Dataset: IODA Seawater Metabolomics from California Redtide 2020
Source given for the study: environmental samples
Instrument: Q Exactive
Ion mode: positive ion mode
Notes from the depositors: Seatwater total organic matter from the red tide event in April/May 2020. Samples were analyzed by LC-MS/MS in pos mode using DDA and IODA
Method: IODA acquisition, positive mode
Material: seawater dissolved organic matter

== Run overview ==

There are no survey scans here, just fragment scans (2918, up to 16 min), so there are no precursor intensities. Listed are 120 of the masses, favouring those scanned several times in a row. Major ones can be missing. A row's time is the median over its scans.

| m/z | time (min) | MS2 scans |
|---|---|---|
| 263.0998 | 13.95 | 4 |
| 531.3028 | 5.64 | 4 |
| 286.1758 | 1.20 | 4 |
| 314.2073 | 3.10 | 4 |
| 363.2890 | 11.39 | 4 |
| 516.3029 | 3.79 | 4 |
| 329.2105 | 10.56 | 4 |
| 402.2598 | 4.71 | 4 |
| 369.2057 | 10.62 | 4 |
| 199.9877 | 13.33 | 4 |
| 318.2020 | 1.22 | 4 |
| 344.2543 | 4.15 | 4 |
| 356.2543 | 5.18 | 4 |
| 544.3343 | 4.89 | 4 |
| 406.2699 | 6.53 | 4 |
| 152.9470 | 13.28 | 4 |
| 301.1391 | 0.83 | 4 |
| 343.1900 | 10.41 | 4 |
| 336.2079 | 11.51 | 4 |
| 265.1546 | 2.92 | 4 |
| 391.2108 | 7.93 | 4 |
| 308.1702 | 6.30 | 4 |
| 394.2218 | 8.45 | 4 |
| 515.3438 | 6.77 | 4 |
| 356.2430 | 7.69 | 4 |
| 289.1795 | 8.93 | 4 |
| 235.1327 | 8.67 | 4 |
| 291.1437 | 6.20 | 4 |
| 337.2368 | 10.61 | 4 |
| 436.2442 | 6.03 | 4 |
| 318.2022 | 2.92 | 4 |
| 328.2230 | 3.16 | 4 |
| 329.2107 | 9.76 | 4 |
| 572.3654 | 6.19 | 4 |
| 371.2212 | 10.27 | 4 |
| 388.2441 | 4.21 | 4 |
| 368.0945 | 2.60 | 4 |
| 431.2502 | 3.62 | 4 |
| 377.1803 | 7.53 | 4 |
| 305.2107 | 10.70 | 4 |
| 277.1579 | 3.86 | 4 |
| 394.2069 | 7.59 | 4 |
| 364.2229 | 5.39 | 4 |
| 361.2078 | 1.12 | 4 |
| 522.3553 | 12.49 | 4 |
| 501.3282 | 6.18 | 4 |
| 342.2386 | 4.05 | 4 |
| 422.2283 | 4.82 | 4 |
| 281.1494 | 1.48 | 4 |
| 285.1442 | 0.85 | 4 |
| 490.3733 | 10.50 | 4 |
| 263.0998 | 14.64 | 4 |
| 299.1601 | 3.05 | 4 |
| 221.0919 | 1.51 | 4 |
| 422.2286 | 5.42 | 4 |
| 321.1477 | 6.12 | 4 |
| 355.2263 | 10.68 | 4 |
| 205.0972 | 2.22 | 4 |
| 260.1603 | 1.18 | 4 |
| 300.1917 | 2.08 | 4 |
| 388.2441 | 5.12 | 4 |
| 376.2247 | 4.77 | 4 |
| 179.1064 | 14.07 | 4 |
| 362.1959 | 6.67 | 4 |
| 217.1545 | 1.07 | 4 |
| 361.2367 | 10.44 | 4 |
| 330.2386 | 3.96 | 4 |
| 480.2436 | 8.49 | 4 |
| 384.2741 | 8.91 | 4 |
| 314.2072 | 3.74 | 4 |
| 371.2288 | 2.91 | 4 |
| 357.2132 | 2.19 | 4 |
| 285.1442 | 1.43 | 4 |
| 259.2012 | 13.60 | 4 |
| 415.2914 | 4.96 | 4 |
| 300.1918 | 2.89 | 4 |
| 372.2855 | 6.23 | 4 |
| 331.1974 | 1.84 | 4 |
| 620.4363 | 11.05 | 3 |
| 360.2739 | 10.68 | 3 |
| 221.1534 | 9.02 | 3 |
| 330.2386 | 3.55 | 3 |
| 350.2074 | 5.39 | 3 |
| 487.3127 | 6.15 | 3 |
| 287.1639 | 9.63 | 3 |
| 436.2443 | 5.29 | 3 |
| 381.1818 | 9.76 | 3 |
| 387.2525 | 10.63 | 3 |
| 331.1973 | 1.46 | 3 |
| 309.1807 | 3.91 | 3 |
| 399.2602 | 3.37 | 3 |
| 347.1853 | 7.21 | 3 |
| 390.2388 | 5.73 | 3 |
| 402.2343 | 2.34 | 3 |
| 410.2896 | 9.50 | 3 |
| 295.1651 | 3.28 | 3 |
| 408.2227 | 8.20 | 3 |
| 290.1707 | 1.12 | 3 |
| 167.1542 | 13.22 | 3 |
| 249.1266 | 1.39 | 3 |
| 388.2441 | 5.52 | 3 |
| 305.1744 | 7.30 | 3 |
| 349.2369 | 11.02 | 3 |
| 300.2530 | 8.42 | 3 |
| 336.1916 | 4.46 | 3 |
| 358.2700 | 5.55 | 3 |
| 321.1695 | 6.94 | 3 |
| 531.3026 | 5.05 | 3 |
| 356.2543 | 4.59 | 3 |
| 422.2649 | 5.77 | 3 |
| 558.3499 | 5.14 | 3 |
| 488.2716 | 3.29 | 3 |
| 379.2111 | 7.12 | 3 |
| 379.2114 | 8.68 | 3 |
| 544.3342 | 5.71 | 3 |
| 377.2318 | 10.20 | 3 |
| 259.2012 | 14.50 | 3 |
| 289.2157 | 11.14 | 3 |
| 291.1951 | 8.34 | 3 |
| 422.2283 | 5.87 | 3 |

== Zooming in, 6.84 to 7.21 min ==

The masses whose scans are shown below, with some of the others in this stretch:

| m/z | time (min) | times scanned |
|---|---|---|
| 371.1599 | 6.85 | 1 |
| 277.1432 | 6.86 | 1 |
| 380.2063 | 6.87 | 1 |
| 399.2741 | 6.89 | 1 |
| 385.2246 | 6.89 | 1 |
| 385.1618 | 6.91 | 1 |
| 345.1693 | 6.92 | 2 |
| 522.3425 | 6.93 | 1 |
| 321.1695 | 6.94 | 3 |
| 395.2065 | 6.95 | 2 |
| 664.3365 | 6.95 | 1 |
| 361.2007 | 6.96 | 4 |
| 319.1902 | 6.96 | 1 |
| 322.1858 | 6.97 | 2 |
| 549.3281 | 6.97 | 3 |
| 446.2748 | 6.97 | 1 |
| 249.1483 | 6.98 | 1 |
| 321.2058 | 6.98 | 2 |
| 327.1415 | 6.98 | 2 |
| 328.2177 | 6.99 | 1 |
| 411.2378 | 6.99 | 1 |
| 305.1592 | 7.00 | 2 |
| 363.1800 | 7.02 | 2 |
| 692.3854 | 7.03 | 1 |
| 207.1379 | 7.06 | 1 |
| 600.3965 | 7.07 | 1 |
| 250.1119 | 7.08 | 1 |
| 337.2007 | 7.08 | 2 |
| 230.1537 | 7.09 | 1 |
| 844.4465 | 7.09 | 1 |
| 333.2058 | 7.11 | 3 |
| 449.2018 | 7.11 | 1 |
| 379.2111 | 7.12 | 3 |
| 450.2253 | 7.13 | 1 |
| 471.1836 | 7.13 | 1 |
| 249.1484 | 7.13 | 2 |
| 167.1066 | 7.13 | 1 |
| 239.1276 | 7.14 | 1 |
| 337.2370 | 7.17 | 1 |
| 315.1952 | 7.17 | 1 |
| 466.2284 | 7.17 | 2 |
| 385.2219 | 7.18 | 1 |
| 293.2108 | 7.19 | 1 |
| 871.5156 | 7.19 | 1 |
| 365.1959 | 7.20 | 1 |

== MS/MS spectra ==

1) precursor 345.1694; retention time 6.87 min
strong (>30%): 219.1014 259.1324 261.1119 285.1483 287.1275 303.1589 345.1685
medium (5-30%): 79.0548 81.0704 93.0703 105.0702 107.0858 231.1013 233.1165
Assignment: Ion formula C20H25O5+; adduct and structure open. Estimated probability 1.00.
Peak formulas, by exact mass: m/z 79.0548 C6H7+; m/z 81.0704 C6H9+; m/z 93.0703 C7H9+; m/z 105.0702 C8H9+; m/z 107.0858 C8H11+; m/z 219.1014 C13H15O3+; m/z 231.1013 C14H15O3+; m/z 233.1165 C14H17O3+; m/z 259.1324 C16H19O3+; m/z 261.1119 C15H17O4+; m/z 285.1483 C18H21O3+; m/z 287.1275 C17H19O4+; m/z 303.1589 C18H23O4+; m/z 345.1685 C20H25O5+ (precursor)

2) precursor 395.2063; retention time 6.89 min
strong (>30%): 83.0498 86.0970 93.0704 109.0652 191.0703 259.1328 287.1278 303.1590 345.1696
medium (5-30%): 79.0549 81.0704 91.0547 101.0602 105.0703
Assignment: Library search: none. Formula: undetermined. Fragments with one fitting formula: 109.0652 C7H9O+, 105.0703 C8H9+, 101.0602 C5H9O2+, 93.0704 C7H9+, 91.0547 C7H7+, 86.0970 C5H12N+, 81.0704 C6H9+. Commonly read as 91.0547 (benzyl or tropylium), 86.0970 (leucine or isoleucine immonium), though other structures fit.

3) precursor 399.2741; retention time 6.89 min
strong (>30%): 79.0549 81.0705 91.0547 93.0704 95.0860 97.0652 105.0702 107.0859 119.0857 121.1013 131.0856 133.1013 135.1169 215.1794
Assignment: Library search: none. Formula: undetermined. Fragments with one fitting formula: 135.1169 C10H15+, 133.1013 C10H13+, 131.0856 C10H11+, 121.1013 C9H13+, 119.0857 C9H11+, 107.0859 C8H11+, 105.0702 C8H9+, 97.0652 C6H9O+, 95.0860 C7H11+, 93.0704 C7H9+, 91.0547 C7H7+. Commonly read as 91.0547 (benzyl or tropylium), though other structures fit.

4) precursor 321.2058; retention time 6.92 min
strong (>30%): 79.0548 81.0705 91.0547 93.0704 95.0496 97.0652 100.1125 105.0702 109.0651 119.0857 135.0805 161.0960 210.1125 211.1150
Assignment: C19H29O4+; most likely C19H28O4 as [M+H]+. No structure assigned. Estimated probability 0.91.
Peak formulas, by exact mass: m/z 79.0548 C6H7+; m/z 81.0705 C6H9+; m/z 91.0547 C7H7+; m/z 93.0704 C7H9+; m/z 95.0496 C6H7O+; m/z 97.0652 C6H9O+; m/z 105.0702 C8H9+; m/z 109.0651 C7H9O+; m/z 119.0857 C9H11+; m/z 135.0805 C9H11O+; m/z 161.0960 C11H13O+

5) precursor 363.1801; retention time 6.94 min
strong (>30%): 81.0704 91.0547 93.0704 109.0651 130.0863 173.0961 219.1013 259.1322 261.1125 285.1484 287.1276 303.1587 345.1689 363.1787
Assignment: C20H27O6+; most likely C20H26O6 as [M+H]+. No structure assigned. Estimated probability 0.84.
Peak formulas, by exact mass: m/z 81.0704 C6H9+; m/z 91.0547 C7H7+; m/z 93.0704 C7H9+; m/z 109.0651 C7H9O+; m/z 173.0961 C12H13O+; m/z 219.1013 C13H15O3+; m/z 259.1322 C16H19O3+; m/z 261.1125 C15H17O4+; m/z 285.1484 C18H21O3+; m/z 287.1276 C17H19O4+; m/z 303.1587 C18H23O4+; m/z 363.1787 C20H27O6+ (precursor)

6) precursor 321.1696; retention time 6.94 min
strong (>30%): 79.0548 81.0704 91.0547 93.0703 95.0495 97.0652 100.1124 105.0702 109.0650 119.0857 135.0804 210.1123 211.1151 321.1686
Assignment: Ion formula C18H25O5+; adduct and structure open. A better scan would help confirm this. Estimated probability 0.97.
Peak formulas, by exact mass: m/z 79.0548 C6H7+; m/z 81.0704 C6H9+; m/z 91.0547 C7H7+; m/z 93.0703 C7H9+; m/z 95.0495 C6H7O+; m/z 97.0652 C6H9O+; m/z 105.0702 C8H9+; m/z 109.0650 C7H9O+; m/z 119.0857 C9H11+; m/z 135.0804 C9H11O+; m/z 321.1686 C18H25O5+ (precursor)

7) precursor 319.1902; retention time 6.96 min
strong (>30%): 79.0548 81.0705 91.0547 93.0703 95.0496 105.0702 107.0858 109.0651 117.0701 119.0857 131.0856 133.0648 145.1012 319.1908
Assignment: Ion formula C19H27O4+; adduct and structure open. Estimated probability 1.00.
Peak formulas, by exact mass: m/z 79.0548 C6H7+; m/z 81.0705 C6H9+; m/z 91.0547 C7H7+; m/z 93.0703 C7H9+; m/z 95.0496 C6H7O+; m/z 105.0702 C8H9+; m/z 107.0858 C8H11+; m/z 109.0651 C7H9O+; m/z 117.0701 C9H9+; m/z 119.0857 C9H11+; m/z 131.0856 C10H11+; m/z 133.0648 C9H9O+; m/z 145.1012 C11H13+; m/z 319.1908 C19H27O4+ (precursor)

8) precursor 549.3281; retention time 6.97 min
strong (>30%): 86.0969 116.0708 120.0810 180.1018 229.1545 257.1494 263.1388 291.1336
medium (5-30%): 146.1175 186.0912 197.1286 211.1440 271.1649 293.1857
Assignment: C28H45N4O7+; most likely C28H44N4O7 as [M+H]+. No structure assigned. Estimated probability 0.91. Class: Polypeptides.
Peak formulas, by exact mass: m/z 86.0969 C5H12N+; m/z 116.0708 C5H10NO2+; m/z 120.0810 C8H10N+; m/z 146.1175 C7H16NO2+; m/z 180.1018 C10H14NO2+; m/z 186.0912 C12H12NO+; m/z 197.1286 C10H17N2O2+; m/z 211.1440 C11H19N2O2+; m/z 229.1545 C11H21N2O3+; m/z 257.1494 C12H21N2O4+; m/z 263.1388 C14H19N2O3+; m/z 271.1649 C13H23N2O4+; m/z 291.1336 C15H19N2O4+; m/z 293.1857 C16H25N2O3+

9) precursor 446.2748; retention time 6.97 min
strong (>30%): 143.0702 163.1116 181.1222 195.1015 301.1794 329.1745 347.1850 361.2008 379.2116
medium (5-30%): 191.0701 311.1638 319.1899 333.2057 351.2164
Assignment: C22H40NO8+; most likely C22H36O8 as [M+NH4]+. No structure assigned. Estimated probability 0.91.
Peak formulas, by exact mass: m/z 143.0702 C7H11O3+; m/z 163.1116 C11H15O+; m/z 181.1222 C11H17O2+; m/z 191.0701 C11H11O3+; m/z 195.1015 C11H15O3+; m/z 301.1794 C19H25O3+; m/z 319.1899 C19H27O4+; m/z 329.1745 C20H25O4+; m/z 333.2057 C20H29O4+; m/z 347.1850 C20H27O5+; m/z 351.2164 C20H31O5+; m/z 361.2008 C21H29O5+; m/z 379.2116 C21H31O6+

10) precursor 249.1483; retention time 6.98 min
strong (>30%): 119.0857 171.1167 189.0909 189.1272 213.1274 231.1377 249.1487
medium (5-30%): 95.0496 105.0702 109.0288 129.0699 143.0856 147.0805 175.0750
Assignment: C15H21O3+; most likely C15H20O3 as [M+H]+. No structure assigned. Estimated probability 0.78. Class: Prenol lipids.
Peak formulas, by exact mass: m/z 95.0496 C6H7O+; m/z 105.0702 C8H9+; m/z 109.0288 C6H5O2+; m/z 119.0857 C9H11+; m/z 129.0699 C10H9+; m/z 143.0856 C11H11+; m/z 147.0805 C10H11O+; m/z 171.1167 C13H15+; m/z 175.0750 C11H11O2+; m/z 189.0909 C12H13O2+; m/z 189.1272 C13H17O+; m/z 213.1274 C15H17O+; m/z 231.1377 C15H19O2+; m/z 249.1487 C15H21O3+ (precursor)

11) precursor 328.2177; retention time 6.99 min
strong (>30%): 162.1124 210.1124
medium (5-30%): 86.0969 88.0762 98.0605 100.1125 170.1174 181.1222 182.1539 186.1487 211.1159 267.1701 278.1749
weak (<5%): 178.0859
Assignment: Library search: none. Formula: undetermined. Fragments with one fitting formula: 100.1125 C6H14N+, 98.0605 C5H8NO+, 88.0762 C4H10NO+, 86.0969 C5H12N+.

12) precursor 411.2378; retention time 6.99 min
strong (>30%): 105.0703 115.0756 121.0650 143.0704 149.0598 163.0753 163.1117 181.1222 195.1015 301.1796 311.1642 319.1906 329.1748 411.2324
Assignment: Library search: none. Tentative formulas, best first: C22H35O7+ 0.76. If right, neutral C22H34O7, [M+H]+. Under C22H35O7+: fragment formulas: 329.1748 C20H25O4+, 319.1906 C19H27O4+, 311.1642 C20H23O3+, 301.1796 C19H25O3+, 195.1015 C11H15O3+, 181.1222 C11H17O2+, 163.1117 C11H15O+, 163.0753 C10H11O2+, 149.0598 C9H9O2+, 143.0704 C7H11O3+, 121.0650 C8H9O+, 115.0756 C6H11O2+, 105.0703 C8H9+.

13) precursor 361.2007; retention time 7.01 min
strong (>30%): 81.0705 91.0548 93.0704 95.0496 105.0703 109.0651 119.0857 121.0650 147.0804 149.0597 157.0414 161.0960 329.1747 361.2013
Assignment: Ion formula C21H29O5+; adduct and structure open. Estimated probability 1.00.
Peak formulas, by exact mass: m/z 81.0705 C6H9+; m/z 91.0548 C7H7+; m/z 93.0704 C7H9+; m/z 95.0496 C6H7O+; m/z 105.0703 C8H9+; m/z 109.0651 C7H9O+; m/z 119.0857 C9H11+; m/z 121.0650 C8H9O+; m/z 147.0804 C10H11O+; m/z 149.0597 C9H9O2+; m/z 161.0960 C11H13O+; m/z 329.1747 C20H25O4+; m/z 361.2013 C21H29O5+ (precursor)

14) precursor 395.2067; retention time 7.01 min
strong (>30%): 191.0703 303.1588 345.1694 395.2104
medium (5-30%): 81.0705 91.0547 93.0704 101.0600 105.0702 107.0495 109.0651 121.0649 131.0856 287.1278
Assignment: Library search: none. Formula: undetermined. Fragments with one fitting formula: 131.0856 C10H11+, 121.0649 C8H9O+, 109.0651 C7H9O+, 107.0495 C7H7O+, 105.0702 C8H9+, 101.0600 C5H9O2+, 93.0704 C7H9+, 91.0547 C7H7+, 81.0705 C6H9+. Commonly read as 91.0547 (benzyl or tropylium), though other structures fit.

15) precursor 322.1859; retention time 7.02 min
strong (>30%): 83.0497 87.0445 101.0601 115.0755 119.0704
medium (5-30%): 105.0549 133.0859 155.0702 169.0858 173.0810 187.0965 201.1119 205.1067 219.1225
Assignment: C14H28NO7+; most likely C14H24O7 as [M+NH4]+. No structure assigned. Estimated probability 0.97. Class: Carboxylic acids and derivatives.
Structure candidates for C14H24O7 [M+NH4]+, most likely first: 0.14 COC(=O)CC(C)OC(=O)CC(C)OC(=O)CC(C)OC; 0.03 CCC(CC(=O)OC(C)CC(=O)OC)OC(=O)CC(C)O (in silico); 0.83 something else
Peak formulas, by exact mass: m/z 83.0497 C5H7O+; m/z 87.0445 C4H7O2+; m/z 101.0601 C5H9O2+; m/z 105.0549 C4H9O3+; m/z 115.0755 C6H11O2+; m/z 119.0704 C5H11O3+; m/z 133.0859 C6H13O3+; m/z 155.0702 C8H11O3+; m/z 169.0858 C9H13O3+; m/z 173.0810 C8H13O4+; m/z 187.0965 C9H15O4+; m/z 201.1119 C10H17O4+; m/z 205.1067 C9H17O5+; m/z 219.1225 C10H19O5+

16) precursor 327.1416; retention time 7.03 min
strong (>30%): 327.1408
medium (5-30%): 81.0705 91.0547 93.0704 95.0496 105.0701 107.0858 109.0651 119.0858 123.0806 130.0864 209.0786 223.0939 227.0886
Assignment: Comes out with scan 15, and the two masses fit one molecule, C14H24O7, as [M+NH4]+ there and [M+Na]+ here. So this ion is probably C14H24NaO7+.
Peak formulas, by exact mass: m/z 81.0705 C6H9+; m/z 91.0547 C7H7+; m/z 93.0704 C7H9+; m/z 95.0496 C6H7O+; m/z 105.0701 C8H9+; m/z 107.0858 C8H11+; m/z 109.0651 C7H9O+; m/z 119.0858 C9H11+; m/z 123.0806 C8H11O+; m/z 209.0786 C9H14NaO4+; m/z 223.0939 C10H16NaO4+; m/z 227.0886 C9H16NaO5+; m/z 327.1408 C14H24NaO7+ (precursor)

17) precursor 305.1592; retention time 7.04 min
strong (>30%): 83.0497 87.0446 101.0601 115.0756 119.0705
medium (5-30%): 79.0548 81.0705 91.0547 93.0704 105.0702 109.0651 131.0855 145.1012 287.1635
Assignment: Appears at about the same time as scan 15, and the two masses fit one molecule, C14H24O7, as [M+NH4]+ there and [M+H]+ here. So this ion is probably C14H25O7+.
Peak formulas, by exact mass: m/z 79.0548 C6H7+; m/z 81.0705 C6H9+; m/z 83.0497 C5H7O+; m/z 87.0446 C4H7O2+; m/z 91.0547 C7H7+; m/z 93.0704 C7H9+; m/z 101.0601 C5H9O2+; m/z 105.0702 C8H9+; m/z 109.0651 C7H9O+; m/z 115.0756 C6H11O2+; m/z 119.0705 C5H11O3+; m/z 131.0855 C10H11+; m/z 145.1012 C11H13+

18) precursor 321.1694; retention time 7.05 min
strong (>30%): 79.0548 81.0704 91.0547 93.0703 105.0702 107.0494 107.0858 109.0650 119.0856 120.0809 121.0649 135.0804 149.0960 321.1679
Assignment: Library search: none. Formula: undetermined. Fragments with one fitting formula: 149.0960 C10H13O+, 135.0804 C9H11O+, 121.0649 C8H9O+, 120.0809 C8H10N+, 119.0856 C9H11+, 109.0650 C7H9O+, 107.0858 C8H11+, 107.0494 C7H7O+, 105.0702 C8H9+, 93.0703 C7H9+, 91.0547 C7H7+, 81.0704 C6H9+, 79.0548 C6H7+. Commonly read as 120.0809 (phenylalanine immonium), 91.0547 (benzyl or tropylium), though other structures fit.

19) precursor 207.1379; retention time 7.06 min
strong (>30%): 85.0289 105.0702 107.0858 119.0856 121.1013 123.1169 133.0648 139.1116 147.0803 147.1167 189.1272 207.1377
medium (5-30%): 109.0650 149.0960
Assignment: Ion formula C13H19O2+; adduct and structure open. May be an in-source fragment. Estimated probability 1.00.
Peak formulas, by exact mass: m/z 85.0289 C4H5O2+; m/z 105.0702 C8H9+; m/z 107.0858 C8H11+; m/z 109.0650 C7H9O+; m/z 119.0856 C9H11+; m/z 121.1013 C9H13+; m/z 123.1169 C9H15+; m/z 133.0648 C9H9O+; m/z 139.1116 C9H15O+; m/z 147.0803 C10H11O+; m/z 147.1167 C11H15+; m/z 149.0960 C10H13O+; m/z 189.1272 C13H17O+; m/z 207.1377 C13H19O2+ (precursor)

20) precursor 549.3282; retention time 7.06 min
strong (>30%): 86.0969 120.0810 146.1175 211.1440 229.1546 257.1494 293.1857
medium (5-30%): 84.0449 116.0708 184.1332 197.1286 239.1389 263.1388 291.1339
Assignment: C28H45N4O7+; most likely C28H44N4O7 as [M+H]+. No structure assigned. Estimated probability 0.91. Class: Polypeptides.
Peak formulas, by exact mass: m/z 84.0449 C4H6NO+; m/z 86.0969 C5H12N+; m/z 116.0708 C5H10NO2+; m/z 120.0810 C8H10N+; m/z 146.1175 C7H16NO2+; m/z 184.1332 C10H18NO2+; m/z 197.1286 C10H17N2O2+; m/z 211.1440 C11H19N2O2+; m/z 229.1546 C11H21N2O3+; m/z 239.1389 C12H19N2O3+; m/z 257.1494 C12H21N2O4+; m/z 263.1388 C14H19N2O3+; m/z 291.1339 C15H19N2O4+; m/z 293.1857 C16H25N2O3+

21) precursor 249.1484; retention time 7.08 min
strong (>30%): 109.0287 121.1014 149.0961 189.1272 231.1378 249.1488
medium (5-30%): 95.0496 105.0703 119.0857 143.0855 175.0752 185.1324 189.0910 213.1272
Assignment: C15H21O3+; most likely C15H20O3 as [M+H]+. No structure assigned. Estimated probability 0.81.
Peak formulas, by exact mass: m/z 95.0496 C6H7O+; m/z 105.0703 C8H9+; m/z 109.0287 C6H5O2+; m/z 119.0857 C9H11+; m/z 121.1014 C9H13+; m/z 143.0855 C11H11+; m/z 149.0961 C10H13O+; m/z 175.0752 C11H11O2+; m/z 185.1324 C14H17+; m/z 189.0910 C12H13O2+; m/z 189.1272 C13H17O+; m/z 213.1272 C15H17O+; m/z 231.1378 C15H19O2+; m/z 249.1488 C15H21O3+ (precursor)

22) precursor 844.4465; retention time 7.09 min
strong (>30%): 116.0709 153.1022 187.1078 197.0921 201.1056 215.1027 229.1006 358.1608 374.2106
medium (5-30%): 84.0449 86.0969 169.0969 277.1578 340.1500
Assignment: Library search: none. Formula: undetermined. Fragments with one fitting formula: 169.0969 C8H13N2O2+, 153.1022 C8H13N2O+, 116.0709 C5H10NO2+, 86.0969 C5H12N+, 84.0449 C4H6NO+. Commonly read as 86.0969 (leucine or isoleucine immonium), 84.0449 (glutamate or glutamine fragment), though other structures fit.

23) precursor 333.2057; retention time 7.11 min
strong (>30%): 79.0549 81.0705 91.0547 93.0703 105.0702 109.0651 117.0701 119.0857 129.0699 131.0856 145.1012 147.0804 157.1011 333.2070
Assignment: Ion formula C20H29O4+; adduct and structure open. Estimated probability 1.00.
Peak formulas, by exact mass: m/z 79.0549 C6H7+; m/z 81.0705 C6H9+; m/z 91.0547 C7H7+; m/z 93.0703 C7H9+; m/z 105.0702 C8H9+; m/z 109.0651 C7H9O+; m/z 117.0701 C9H9+; m/z 119.0857 C9H11+; m/z 129.0699 C10H9+; m/z 131.0856 C10H11+; m/z 145.1012 C11H13+; m/z 147.0804 C10H11O+; m/z 157.1011 C12H13+; m/z 333.2070 C20H29O4+ (precursor)

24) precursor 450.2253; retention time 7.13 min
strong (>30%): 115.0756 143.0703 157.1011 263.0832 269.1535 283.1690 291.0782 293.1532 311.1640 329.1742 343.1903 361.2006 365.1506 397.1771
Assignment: Probably not a sample metabolite as such: calcium adduct ion, CaC18H38N2O8+. Estimated probability 0.58.

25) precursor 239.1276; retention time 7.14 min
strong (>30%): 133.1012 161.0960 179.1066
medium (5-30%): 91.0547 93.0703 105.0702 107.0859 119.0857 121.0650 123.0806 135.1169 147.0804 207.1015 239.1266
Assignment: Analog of Loliolide (CC1(C)CC(O)CC2(C)OC(=O)C=C12); mass difference +42.0106, +C2H2O. (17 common, 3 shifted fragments) Formula C13H18O4, [M+H]+. Likely change: an acetyl group added. The link is tentative.
Peak formulas, by exact mass: m/z 91.0547 C7H7+; m/z 93.0703 C7H9+; m/z 105.0702 C8H9+; m/z 107.0859 C8H11+; m/z 119.0857 C9H11+; m/z 121.0650 C8H9O+; m/z 123.0806 C8H11O+; m/z 133.1012 C10H13+; m/z 135.1169 C10H15+; m/z 147.0804 C10H11O+; m/z 161.0960 C11H13O+; m/z 179.1066 C11H15O2+; m/z 239.1266 C13H19O4+ (precursor)

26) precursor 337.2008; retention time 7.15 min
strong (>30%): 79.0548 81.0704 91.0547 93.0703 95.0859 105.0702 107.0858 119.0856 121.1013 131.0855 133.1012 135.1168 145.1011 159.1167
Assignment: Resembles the [M+H]+ spectrum of 3-HYDROXY-4-(SUCCIN-2-YL)-CARYOLANE delta-LACTONE (CC12CCC3C(CC3(C)C)C3(C1)OC(=O)CC(C(=O)O)C3CC2, m/z 321.2060); the precursor differs by +O. 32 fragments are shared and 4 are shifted. Likely C19H28O5, observed as [M+H]+. Likely change: an extra oxygen (hydroxylated or oxidized form). Treat the relationship as a lead only.
Peak formulas, by exact mass: m/z 79.0548 C6H7+; m/z 81.0704 C6H9+; m/z 91.0547 C7H7+; m/z 93.0703 C7H9+; m/z 95.0859 C7H11+; m/z 105.0702 C8H9+; m/z 107.0858 C8H11+; m/z 119.0856 C9H11+; m/z 121.1013 C9H13+; m/z 131.0855 C10H11+; m/z 133.1012 C10H13+; m/z 135.1168 C10H15+; m/z 145.1011 C11H13+; m/z 159.1167 C12H15+

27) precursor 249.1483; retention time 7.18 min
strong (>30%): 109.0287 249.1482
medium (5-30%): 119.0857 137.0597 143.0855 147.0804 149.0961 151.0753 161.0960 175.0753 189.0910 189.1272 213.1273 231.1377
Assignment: C15H21O3+; most likely C15H20O3 as [M+H]+. No structure assigned. Estimated probability 0.83.
Peak formulas, by exact mass: m/z 109.0287 C6H5O2+; m/z 119.0857 C9H11+; m/z 137.0597 C8H9O2+; m/z 143.0855 C11H11+; m/z 147.0804 C10H11O+; m/z 149.0961 C10H13O+; m/z 151.0753 C9H11O2+; m/z 161.0960 C11H13O+; m/z 175.0753 C11H11O2+; m/z 189.0910 C12H13O2+; m/z 189.1272 C13H17O+; m/z 213.1273 C15H17O+; m/z 231.1377 C15H19O2+; m/z 249.1482 C15H21O3+ (precursor)

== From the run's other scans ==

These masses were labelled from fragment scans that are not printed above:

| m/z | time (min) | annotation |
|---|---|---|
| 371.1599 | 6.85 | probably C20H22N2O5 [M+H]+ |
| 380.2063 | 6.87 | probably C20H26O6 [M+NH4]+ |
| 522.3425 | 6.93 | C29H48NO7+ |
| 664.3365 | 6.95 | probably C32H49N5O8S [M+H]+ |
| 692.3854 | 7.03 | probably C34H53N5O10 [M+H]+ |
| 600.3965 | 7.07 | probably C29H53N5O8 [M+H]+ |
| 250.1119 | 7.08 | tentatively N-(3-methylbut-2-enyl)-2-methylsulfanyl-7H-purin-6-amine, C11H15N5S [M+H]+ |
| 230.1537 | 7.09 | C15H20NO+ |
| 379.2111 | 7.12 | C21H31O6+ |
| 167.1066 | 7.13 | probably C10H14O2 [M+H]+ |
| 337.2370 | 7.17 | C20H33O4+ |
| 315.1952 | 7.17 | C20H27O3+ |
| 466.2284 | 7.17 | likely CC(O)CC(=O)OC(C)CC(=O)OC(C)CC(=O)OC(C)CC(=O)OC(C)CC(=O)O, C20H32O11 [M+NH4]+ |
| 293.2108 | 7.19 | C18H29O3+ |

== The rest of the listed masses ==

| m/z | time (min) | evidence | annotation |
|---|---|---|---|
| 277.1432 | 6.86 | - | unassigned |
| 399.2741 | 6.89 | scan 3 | unassigned |
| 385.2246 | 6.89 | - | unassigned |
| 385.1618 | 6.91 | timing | probably [M+Na]+ of the molecule that gives 380.2063 (C20H26O6) |
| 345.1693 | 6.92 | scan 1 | C20H25O5+ |
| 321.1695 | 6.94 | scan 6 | probably C18H25O5+ |
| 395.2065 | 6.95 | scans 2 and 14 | unassigned |
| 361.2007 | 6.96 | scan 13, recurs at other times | C21H29O5+ (perhaps background, or a peak's tail) |
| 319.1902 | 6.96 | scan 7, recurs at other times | C19H27O4+ (perhaps background, or a peak's tail) |
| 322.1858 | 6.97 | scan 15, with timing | probably [M+NH4]+ of the molecule that gives 305.1592 (C14H24O7) |
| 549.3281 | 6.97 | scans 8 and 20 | probably C28H44N4O7 [M+H]+ |
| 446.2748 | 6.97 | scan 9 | probably C22H36O8 [M+NH4]+ |
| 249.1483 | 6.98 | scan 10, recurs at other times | probably C15H20O3 [M+H]+ (perhaps background, or a peak's tail) |
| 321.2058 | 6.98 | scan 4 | probably C19H28O4 [M+H]+ |
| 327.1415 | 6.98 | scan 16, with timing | probably [M+Na]+ of the molecule that gives 305.1592 (C14H24O7) |
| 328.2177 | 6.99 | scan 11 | unassigned |
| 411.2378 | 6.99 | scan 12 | unassigned |
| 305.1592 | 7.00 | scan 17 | probably C14H24O7 [M+H]+ |
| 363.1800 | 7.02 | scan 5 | probably C20H26O6 [M+H]+ |
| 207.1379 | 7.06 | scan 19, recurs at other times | C13H19O2+ (perhaps background, or a peak's tail) |
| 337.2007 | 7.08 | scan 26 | probably C19H28O5 [M+H]+ |
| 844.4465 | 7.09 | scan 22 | unassigned |
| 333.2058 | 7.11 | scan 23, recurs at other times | C20H29O4+ (perhaps background, or a peak's tail) |
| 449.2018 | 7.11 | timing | probably [M+H]+ of the molecule that gives 466.2284 (C20H32O11) |
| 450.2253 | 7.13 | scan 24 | probably a calcium adduct ion |
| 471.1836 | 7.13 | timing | probably [M+Na]+ of the molecule that gives 466.2284 (C20H32O11) |
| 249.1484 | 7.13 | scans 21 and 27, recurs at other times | probably C15H20O3 [M+H]+ (perhaps background, or a peak's tail) |
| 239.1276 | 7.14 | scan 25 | probably C13H18O4 [M+H]+ |
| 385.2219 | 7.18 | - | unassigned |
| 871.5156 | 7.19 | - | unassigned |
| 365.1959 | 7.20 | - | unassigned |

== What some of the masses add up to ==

- At 6.87 min, 2 masses probably come from one molecule, C20H26O6: 380.2063 [M+NH4]+ and 385.1618 [M+Na]+.
- At 7.00 min, 3 masses probably come from one molecule, C14H24O7: 305.1592 [M+H]+, 327.1415 [M+Na]+ and 322.1858 [M+NH4]+.
- At 7.17 min, 3 masses probably come from one molecule, likely CC(O)CC(=O)OC(C)CC(=O)OC(C)CC(=O)OC(C)CC(=O)OC(C)CC(=O)O (C20H32O11): 466.2284 [M+NH4]+, 449.2018 [M+H]+ and 471.1836 [M+Na]+.